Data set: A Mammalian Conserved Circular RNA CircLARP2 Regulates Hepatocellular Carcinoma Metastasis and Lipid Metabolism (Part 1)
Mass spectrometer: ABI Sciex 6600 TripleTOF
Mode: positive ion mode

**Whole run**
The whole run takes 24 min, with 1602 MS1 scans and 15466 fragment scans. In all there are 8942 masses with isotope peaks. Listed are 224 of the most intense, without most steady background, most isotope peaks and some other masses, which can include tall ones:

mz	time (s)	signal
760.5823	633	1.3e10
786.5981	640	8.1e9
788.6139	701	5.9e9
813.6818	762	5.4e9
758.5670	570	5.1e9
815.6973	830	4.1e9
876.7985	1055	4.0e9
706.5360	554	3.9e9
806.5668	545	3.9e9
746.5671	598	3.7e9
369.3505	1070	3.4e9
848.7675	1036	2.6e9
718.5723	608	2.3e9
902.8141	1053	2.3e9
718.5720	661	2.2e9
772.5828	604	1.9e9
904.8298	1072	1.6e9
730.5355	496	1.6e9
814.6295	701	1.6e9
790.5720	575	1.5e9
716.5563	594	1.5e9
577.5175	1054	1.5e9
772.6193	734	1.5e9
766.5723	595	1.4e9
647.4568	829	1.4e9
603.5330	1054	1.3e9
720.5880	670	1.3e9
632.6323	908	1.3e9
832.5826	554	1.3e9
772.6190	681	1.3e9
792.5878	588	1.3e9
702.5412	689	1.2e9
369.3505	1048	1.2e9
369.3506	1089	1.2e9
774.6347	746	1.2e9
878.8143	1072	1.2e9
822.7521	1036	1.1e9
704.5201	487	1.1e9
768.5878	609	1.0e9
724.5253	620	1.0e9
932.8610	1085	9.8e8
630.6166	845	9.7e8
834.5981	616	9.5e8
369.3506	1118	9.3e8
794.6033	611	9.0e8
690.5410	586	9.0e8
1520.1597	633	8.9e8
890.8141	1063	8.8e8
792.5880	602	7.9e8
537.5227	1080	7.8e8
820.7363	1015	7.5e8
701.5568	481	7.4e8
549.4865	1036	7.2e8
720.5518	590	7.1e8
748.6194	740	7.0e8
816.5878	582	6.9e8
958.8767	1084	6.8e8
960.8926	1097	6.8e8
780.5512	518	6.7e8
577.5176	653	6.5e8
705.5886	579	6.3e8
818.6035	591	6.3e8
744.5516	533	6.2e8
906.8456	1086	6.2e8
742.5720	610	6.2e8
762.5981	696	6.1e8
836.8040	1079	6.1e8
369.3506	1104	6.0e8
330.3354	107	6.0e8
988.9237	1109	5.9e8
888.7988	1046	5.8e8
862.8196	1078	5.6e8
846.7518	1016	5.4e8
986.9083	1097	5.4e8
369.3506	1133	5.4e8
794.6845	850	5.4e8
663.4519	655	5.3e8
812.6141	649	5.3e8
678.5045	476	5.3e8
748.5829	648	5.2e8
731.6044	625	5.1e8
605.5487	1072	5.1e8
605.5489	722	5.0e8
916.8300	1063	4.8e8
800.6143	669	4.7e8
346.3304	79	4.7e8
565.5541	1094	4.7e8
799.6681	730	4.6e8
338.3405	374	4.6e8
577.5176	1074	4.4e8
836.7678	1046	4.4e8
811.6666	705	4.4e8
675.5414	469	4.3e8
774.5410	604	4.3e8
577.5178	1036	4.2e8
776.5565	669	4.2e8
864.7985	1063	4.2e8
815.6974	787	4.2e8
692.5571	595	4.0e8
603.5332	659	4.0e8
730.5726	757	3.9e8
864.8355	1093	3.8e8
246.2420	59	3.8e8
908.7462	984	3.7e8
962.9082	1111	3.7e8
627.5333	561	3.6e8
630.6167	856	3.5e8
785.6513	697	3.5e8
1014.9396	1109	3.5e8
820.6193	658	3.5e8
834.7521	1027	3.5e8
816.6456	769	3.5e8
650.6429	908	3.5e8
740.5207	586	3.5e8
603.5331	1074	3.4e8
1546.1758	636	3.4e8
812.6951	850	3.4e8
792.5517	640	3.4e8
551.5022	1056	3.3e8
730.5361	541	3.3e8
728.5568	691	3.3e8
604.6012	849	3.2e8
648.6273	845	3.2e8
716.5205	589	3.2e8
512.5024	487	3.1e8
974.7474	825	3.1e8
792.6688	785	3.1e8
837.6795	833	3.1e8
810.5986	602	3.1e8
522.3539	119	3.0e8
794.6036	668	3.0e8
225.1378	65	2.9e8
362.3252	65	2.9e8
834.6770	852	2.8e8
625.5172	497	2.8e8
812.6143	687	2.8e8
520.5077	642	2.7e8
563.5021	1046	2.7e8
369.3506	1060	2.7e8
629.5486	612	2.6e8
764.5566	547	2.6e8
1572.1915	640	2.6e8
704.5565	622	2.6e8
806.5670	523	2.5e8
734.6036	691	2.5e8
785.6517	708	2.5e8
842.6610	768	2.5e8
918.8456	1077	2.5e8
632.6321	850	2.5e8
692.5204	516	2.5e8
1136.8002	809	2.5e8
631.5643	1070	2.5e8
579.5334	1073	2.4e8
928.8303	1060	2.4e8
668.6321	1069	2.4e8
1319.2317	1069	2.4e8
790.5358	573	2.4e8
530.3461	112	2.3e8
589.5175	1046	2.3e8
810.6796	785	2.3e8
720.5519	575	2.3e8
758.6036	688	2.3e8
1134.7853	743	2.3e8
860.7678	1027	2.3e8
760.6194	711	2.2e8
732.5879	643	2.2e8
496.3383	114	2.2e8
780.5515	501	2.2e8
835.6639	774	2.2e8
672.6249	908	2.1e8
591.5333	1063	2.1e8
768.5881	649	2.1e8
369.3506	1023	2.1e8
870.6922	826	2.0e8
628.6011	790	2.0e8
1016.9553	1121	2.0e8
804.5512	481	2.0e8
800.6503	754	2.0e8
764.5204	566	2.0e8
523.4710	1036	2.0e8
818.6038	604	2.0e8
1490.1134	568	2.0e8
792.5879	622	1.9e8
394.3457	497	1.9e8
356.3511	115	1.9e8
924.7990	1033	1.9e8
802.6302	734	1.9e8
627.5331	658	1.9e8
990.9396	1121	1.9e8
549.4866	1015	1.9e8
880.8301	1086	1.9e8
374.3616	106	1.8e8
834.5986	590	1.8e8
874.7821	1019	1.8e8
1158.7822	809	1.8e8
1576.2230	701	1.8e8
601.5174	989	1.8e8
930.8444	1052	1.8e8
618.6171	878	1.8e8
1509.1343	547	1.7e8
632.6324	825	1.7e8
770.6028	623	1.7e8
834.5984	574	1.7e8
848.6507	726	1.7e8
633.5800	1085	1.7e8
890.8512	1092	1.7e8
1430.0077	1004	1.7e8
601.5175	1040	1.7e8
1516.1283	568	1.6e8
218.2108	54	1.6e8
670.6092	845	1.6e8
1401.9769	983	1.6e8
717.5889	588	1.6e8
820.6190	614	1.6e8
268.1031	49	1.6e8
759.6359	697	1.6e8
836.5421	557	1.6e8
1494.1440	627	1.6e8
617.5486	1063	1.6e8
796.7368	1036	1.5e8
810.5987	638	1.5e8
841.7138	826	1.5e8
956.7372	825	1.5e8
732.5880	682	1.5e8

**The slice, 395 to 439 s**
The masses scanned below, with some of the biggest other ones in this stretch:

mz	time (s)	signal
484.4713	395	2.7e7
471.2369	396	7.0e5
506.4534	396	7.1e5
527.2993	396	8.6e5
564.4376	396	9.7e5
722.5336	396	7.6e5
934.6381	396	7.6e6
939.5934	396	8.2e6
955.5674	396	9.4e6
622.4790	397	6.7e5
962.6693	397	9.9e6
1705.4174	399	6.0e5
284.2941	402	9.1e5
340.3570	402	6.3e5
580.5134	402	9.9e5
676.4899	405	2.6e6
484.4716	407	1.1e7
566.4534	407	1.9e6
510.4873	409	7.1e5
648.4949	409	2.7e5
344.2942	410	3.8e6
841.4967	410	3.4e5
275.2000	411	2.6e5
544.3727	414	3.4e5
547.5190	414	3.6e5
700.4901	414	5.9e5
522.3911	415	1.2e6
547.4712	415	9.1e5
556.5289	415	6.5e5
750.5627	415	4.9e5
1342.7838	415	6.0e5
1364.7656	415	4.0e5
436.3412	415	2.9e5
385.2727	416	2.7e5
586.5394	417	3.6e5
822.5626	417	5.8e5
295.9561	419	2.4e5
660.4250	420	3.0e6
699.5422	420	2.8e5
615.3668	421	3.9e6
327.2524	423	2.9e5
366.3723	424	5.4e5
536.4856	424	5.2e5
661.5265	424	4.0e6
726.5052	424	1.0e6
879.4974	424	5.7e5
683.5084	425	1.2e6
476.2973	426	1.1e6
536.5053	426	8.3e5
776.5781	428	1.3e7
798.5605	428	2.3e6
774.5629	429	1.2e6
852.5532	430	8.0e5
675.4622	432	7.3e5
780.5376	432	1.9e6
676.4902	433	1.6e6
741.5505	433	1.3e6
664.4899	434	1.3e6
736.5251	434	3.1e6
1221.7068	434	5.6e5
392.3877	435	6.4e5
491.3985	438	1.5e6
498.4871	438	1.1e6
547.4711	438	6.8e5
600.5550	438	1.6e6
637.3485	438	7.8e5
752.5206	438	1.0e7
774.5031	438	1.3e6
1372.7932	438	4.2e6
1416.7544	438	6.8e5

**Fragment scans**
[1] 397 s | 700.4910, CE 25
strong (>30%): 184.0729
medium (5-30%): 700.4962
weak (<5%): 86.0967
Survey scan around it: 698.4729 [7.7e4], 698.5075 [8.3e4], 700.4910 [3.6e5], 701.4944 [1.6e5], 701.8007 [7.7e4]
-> Level 3: PC 30:3 | C38H70NO8P | [M+H]+.

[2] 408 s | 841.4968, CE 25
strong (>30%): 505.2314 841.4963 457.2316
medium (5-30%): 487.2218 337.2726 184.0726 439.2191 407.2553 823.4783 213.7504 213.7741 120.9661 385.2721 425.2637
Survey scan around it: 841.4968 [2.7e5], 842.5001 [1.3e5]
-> Best ion formula, uncertain: C46H75NaO10P+.

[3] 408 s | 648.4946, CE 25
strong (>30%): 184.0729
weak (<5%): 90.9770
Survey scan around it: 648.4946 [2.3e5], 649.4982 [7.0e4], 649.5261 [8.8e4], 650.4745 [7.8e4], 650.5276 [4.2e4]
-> Probably PC O-27:1, C35H70NO7P, as [M+H]+. Confidence 0.72.

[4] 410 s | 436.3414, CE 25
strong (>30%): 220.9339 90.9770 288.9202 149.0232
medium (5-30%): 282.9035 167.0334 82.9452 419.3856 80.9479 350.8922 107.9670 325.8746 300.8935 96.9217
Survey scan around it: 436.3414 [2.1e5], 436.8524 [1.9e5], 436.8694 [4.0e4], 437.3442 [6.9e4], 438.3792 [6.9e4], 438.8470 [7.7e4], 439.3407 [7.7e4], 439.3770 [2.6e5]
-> Composition C26H46NO4+; not identified further. Another ion of the same compound would help confirm this. Some main peaks are unassigned, so the spectrum may be mixed.

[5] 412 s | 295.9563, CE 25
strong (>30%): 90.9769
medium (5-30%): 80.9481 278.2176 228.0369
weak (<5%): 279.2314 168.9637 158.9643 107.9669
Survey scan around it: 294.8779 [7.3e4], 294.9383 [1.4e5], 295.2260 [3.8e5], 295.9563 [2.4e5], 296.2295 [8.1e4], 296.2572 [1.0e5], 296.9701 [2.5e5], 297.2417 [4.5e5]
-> Likely inorganic or metal-containing ion. Confidence 0.80.

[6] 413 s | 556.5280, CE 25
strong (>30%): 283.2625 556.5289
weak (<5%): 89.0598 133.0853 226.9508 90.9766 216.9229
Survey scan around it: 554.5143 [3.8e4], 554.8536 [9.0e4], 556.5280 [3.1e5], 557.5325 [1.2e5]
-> Candidate ion formulas, none certain: C34H70NO4+, score 0.86.

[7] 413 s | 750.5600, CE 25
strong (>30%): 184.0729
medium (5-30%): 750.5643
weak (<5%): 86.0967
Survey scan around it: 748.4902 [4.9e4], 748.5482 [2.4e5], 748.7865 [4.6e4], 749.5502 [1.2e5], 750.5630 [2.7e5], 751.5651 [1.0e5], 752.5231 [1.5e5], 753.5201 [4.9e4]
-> Composition C40H81NO9P+; not identified further. Confidence 0.96. Likely class: Glycerophospholipids. This scan alone may not settle the call.

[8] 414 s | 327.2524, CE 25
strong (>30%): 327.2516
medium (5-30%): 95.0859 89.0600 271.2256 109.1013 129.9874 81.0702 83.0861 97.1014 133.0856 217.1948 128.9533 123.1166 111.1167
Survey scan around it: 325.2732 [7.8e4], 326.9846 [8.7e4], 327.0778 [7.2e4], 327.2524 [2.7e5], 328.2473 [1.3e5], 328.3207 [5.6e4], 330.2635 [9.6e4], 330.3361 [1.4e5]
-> Tentatively the lipid MG 16:2 (C19H34O4, [M+H]+). Confidence 0.63.

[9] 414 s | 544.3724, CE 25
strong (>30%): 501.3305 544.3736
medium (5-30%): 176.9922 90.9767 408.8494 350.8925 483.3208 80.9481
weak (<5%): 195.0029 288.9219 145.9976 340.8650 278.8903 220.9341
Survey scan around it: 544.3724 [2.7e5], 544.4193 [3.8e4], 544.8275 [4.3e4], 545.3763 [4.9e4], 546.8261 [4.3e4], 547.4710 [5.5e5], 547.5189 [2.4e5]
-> Tentatively the lipid LPE O-22:1 (C27H56NO6P, [M+Na]+). Confidence 0.62.

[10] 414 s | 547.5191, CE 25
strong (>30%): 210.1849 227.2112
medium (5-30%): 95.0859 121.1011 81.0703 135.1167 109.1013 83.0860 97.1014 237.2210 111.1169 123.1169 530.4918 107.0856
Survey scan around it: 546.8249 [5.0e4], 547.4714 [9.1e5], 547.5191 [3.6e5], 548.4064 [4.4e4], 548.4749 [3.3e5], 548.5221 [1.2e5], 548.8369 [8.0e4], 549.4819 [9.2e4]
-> Fragments with one fitting formula: 135.1167 C10H15+, 121.1011 C9H13+, 109.1013 C8H13+, 95.0859 C7H11+, 81.0703 C6H9+. Candidate ion formulas, none certain: C35H67N2O2+, score 0.94. The spectrum may be mixed.

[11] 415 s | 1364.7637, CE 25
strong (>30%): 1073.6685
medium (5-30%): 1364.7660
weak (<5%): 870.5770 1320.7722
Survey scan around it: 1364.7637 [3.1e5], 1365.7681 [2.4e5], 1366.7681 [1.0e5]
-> Ion C64H115N3NaO26+, likely [M+Na]+ of C64H115N3O26; structure open. Another ion of the same compound would help confirm this. Confidence 0.84.

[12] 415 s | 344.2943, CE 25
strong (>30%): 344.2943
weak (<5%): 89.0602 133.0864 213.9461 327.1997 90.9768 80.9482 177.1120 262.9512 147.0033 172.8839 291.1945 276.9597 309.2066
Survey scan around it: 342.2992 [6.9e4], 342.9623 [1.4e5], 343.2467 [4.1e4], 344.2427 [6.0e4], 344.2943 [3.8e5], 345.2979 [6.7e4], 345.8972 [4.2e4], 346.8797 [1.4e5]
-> Fragments with one fitting formula: 133.0864 C6H13O3+, 89.0602 C4H9O2+. Possible markers: 133.0864 (polyethylene glycol unit), 89.0602 (polyethylene glycol unit).

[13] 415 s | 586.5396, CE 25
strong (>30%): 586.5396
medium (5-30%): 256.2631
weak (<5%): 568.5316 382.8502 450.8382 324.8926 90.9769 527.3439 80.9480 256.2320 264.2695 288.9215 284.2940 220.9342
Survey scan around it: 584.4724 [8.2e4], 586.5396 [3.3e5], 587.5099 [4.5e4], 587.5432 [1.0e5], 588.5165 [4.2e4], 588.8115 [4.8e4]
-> Losses from the precursor: H2O to 568.5316. Probably Cer 35:0;O4, C35H71NO5, as [M+H]+. Confidence 0.84.

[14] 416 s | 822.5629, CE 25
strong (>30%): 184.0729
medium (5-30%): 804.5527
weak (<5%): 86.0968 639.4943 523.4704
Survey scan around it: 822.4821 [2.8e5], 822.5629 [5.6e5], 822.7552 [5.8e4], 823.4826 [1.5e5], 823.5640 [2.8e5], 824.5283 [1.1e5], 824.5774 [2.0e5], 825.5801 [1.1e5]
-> Probably PC 38:6;O, C46H80NO9P, as [M+H]+. Confidence 0.88.

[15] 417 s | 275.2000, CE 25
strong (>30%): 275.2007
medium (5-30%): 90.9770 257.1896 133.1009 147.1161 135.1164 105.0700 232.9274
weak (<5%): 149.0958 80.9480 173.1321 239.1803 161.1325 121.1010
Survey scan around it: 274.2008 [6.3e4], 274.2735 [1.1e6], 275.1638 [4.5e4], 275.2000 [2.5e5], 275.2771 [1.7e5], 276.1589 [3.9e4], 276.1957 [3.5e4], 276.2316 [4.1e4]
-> Losses from the precursor: H2O to 257.1896, 2 H2O to 239.1803. Composition C18H27O2+; not identified further. Confidence 1.00.

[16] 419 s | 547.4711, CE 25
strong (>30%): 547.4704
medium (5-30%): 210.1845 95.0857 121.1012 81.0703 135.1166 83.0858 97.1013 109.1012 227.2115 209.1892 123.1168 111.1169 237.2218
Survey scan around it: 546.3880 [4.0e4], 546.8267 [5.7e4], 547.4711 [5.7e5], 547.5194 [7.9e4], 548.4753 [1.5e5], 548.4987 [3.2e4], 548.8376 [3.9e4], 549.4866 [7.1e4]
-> Composition C35H63O4+; not identified further. Confidence 0.97. Likely class: Glycerolipids. This scan alone may not settle the call.

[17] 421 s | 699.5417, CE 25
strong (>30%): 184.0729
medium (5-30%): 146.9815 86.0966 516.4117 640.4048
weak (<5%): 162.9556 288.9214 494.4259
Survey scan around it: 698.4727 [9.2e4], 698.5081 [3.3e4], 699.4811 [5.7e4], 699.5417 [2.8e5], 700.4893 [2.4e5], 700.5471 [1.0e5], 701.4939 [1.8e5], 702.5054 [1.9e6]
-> Ion C39H76N2O6P+, likely [M+H]+ of C39H75N2O6P; structure open. Confidence 0.85. Likely class: Sphingolipids.

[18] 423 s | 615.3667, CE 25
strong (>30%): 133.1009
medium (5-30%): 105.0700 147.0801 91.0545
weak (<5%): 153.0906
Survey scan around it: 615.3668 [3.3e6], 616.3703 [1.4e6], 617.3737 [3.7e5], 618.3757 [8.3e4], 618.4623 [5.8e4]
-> Fragments with one fitting formula: 147.0801 C10H11O+, 133.1009 C10H13+, 105.0700 C8H9+, 91.0545 C7H7+. Candidate ion formulas, none certain: C39H51O6+, score 0.82. The first would be C39H50O6 as [M+H]+.

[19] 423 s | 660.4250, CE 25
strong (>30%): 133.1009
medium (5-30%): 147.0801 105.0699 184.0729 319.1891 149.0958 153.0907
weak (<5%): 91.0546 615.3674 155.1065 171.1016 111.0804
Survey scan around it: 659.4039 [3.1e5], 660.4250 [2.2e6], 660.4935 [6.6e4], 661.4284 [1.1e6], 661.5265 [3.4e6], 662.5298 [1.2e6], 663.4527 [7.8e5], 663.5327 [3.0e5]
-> Fragments with one fitting formula: 149.0958 C10H13O+, 147.0801 C10H11O+, 133.1009 C10H13+, 105.0699 C8H9+. Candidate ion formulas, none certain: C41H58NO6+, score 0.56.

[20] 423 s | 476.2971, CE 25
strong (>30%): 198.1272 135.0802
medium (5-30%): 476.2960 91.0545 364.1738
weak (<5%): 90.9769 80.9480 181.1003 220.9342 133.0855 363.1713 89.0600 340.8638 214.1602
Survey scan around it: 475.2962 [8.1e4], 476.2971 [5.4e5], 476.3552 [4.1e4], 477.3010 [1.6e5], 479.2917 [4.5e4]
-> Fragments with one fitting formula: 135.0802 C9H11O+, 91.0545 C7H7+. Candidate ion formulas, none certain: C25H43NNaO6+, score 0.22.

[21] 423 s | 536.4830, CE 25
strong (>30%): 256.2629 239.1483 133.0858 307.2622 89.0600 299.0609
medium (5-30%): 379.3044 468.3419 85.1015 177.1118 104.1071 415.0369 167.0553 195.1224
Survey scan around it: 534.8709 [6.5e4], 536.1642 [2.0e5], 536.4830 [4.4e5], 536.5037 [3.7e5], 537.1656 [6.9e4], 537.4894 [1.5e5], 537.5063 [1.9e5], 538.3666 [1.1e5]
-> Fragments with one fitting formula: 133.0858 C6H13O3+, 104.1071 C5H14NO+, 89.0600 C4H9O2+, 85.1015 C6H13+. Possible markers: 133.0858 (polyethylene glycol unit), 89.0600 (polyethylene glycol unit). The spectrum may be mixed.

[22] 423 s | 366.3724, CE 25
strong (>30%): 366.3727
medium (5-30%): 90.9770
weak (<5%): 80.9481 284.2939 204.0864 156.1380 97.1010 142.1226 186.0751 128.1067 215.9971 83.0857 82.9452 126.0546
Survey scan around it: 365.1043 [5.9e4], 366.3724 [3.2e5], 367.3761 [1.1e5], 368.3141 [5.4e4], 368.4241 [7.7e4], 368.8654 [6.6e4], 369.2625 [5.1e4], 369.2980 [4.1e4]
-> Best ion formula, uncertain: C24H48NO+. This scan alone may not settle the call.

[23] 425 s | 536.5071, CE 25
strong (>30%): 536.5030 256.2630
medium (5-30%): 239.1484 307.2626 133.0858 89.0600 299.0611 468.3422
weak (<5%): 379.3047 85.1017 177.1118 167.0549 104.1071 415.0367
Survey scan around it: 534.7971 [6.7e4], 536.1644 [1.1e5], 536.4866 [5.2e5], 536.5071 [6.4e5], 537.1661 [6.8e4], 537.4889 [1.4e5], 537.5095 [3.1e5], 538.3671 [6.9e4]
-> Fragments with one fitting formula: 133.0858 C6H13O3+, 104.1071 C5H14NO+, 89.0600 C4H9O2+, 85.1017 C6H13+. Possible markers: 133.0858 (polyethylene glycol unit), 89.0600 (polyethylene glycol unit).

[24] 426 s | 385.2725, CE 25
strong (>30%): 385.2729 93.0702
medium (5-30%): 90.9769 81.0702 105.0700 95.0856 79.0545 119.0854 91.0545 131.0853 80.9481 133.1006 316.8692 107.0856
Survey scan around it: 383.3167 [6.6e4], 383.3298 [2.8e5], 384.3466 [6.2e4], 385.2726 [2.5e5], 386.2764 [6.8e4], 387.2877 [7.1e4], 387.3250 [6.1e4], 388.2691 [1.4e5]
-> Composition C25H37O3+; not identified further. Confidence 1.00.

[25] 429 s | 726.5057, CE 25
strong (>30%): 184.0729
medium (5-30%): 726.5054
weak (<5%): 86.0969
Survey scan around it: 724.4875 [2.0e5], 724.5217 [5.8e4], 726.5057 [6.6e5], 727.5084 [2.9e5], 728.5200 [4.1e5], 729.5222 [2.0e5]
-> Ion C40H73NO8P+, likely [M+H]+ of C40H72NO8P; structure open. Confidence 0.72. Likely class: Glycerophospholipids.

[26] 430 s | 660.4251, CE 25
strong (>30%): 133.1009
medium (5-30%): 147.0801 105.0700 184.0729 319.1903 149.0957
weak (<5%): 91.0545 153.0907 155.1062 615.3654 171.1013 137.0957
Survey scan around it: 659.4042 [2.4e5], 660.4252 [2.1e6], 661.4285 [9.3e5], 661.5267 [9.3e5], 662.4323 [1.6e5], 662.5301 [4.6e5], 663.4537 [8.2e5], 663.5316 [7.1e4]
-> Fragments with one fitting formula: 149.0957 C10H13O+, 147.0801 C10H11O+, 133.1009 C10H13+, 105.0700 C8H9+. Candidate ion formulas, none certain: C41H58NO6+, score 0.56.

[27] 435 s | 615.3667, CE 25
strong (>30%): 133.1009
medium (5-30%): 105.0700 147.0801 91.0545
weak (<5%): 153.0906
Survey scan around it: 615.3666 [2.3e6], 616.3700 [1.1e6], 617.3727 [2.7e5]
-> Fragments with one fitting formula: 147.0801 C10H11O+, 133.1009 C10H13+, 105.0700 C8H9+, 91.0545 C7H7+. Candidate ion formulas, none certain: C39H51O6+, score 0.83. The first would be C39H50O6 as [M+H]+.

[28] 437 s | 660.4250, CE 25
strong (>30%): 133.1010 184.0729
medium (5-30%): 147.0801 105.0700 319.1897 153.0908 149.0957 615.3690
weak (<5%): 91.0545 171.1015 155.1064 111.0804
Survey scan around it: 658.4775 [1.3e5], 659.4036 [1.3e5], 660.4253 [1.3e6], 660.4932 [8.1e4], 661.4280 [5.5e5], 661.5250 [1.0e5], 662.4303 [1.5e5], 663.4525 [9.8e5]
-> Fragments with one fitting formula: 149.0957 C10H13O+, 147.0801 C10H11O+, 133.1010 C10H13+, 105.0700 C8H9+. Candidate ion formulas, none certain: C41H58NO6+, score 0.59.

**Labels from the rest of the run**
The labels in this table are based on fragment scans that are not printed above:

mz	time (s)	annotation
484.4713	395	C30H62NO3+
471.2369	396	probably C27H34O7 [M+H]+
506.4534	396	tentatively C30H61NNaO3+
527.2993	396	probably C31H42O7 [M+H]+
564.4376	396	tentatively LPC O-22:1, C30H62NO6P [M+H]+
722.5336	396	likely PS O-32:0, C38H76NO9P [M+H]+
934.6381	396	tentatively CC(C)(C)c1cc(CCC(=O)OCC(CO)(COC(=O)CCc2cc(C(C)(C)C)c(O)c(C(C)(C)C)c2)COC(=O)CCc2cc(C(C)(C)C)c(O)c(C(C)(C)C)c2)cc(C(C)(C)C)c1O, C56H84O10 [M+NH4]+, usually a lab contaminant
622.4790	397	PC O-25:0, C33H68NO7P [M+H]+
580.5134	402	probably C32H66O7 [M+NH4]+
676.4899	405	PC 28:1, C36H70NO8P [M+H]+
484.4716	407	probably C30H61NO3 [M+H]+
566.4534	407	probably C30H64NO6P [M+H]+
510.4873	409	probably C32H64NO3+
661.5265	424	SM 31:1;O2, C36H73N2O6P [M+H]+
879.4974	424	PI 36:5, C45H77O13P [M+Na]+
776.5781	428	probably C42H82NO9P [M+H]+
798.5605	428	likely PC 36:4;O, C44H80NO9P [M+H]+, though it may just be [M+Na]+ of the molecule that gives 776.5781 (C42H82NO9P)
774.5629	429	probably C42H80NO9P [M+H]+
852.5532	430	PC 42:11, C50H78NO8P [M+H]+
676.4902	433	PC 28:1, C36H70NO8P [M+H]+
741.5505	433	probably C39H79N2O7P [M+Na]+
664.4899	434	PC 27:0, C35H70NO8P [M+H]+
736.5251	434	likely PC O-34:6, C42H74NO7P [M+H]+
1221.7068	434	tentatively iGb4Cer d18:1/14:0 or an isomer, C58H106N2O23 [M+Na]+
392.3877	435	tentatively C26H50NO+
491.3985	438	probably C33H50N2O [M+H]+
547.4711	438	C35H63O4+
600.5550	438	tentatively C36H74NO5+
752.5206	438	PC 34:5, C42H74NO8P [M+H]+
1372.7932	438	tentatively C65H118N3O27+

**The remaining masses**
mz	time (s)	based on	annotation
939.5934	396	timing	probably [M+Na]+ of the molecule that gives 934.6381 (C56H84O10), usually a lab contaminant
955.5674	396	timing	probably [M+K]+ of the molecule that gives 934.6381 (C56H84O10), usually a lab contaminant
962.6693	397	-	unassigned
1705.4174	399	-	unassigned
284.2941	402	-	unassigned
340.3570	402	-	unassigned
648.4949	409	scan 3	likely PC O-27:1, C35H70NO7P [M+H]+
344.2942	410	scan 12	unassigned
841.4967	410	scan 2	tentatively C46H75NaO10P+
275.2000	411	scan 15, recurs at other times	C18H27O2+ (perhaps background, or a peak's tail)
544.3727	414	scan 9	tentatively LPE O-22:1, C27H56NO6P [M+Na]+
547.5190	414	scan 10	unassigned
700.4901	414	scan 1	PC 30:3, C38H70NO8P [M+H]+
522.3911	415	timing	probably [M+H]+ of the molecule that gives 544.3727 (tentatively LPE O-22:1)
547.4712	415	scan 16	probably C35H63O4+
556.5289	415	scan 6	unassigned
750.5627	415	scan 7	probably C40H81NO9P+
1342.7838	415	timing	probably [M+H]+ of the molecule that gives 1364.7656 (C64H115N3O26)
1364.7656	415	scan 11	probably C64H115N3O26 [M+Na]+
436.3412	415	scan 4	probably C26H46NO4+ (the spectrum may be mixed)
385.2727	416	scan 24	C25H37O3+
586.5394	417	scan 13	likely Cer 35:0;O4, C35H71NO5 [M+H]+
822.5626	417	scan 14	likely PC 38:6;O, C46H80NO9P [M+H]+
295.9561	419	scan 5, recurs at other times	probably an inorganic or metal-containing ion (perhaps background, or a peak's tail)
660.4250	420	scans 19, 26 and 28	unassigned
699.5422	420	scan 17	probably C39H75N2O6P [M+H]+
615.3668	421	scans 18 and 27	unassigned
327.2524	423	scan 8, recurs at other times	tentatively MG 16:2, C19H34O4 [M+H]+ (perhaps background, or a peak's tail)
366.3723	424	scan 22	tentatively C24H48NO+
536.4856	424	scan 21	unassigned
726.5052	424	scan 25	probably C40H72NO8P [M+H]+
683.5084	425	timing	probably [M+Na]+ of the molecule that gives 661.5265 (SM 31:1;O2)
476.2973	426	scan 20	unassigned
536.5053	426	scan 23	unassigned
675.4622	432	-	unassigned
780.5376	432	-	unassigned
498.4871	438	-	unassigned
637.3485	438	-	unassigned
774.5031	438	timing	probably [M+Na]+ of the molecule that gives 752.5206 (PC 34:5)
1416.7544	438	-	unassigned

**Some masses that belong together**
- At 396 s, 3 masses probably come from one molecule, tentatively CC(C)(C)c1cc(CCC(=O)OCC(CO)(COC(=O)CCc2cc(C(C)(C)C)c(O)c(C(C)(C)C)c2)COC(=O)CCc2cc(C(C)(C)C)c(O)c(C(C)(C)C)c2)cc(C(C)(C)C)c1O (C56H84O10), usually a lab contaminant: 934.6381 [M+NH4]+, 939.5934 [M+Na]+ and 955.5674 [M+K]+.
- At 414 s, 2 masses probably come from one molecule, tentatively LPE O-22:1 (C27H56NO6P): 544.3727 [M+Na]+ and 522.3911 [M+H]+.
- At 415 s, 2 masses probably come from one molecule, C64H115N3O26: 1364.7656 [M+Na]+ and 1342.7838 [M+H]+.
- At 424 s, 2 masses probably come from one molecule, SM 31:1;O2 (C36H73N2O6P): 661.5265 [M+H]+ and 683.5084 [M+Na]+.
- At 438 s, 2 masses probably come from one molecule, PC 34:5 (C42H74NO8P): 752.5206 [M+H]+ and 774.5031 [M+Na]+.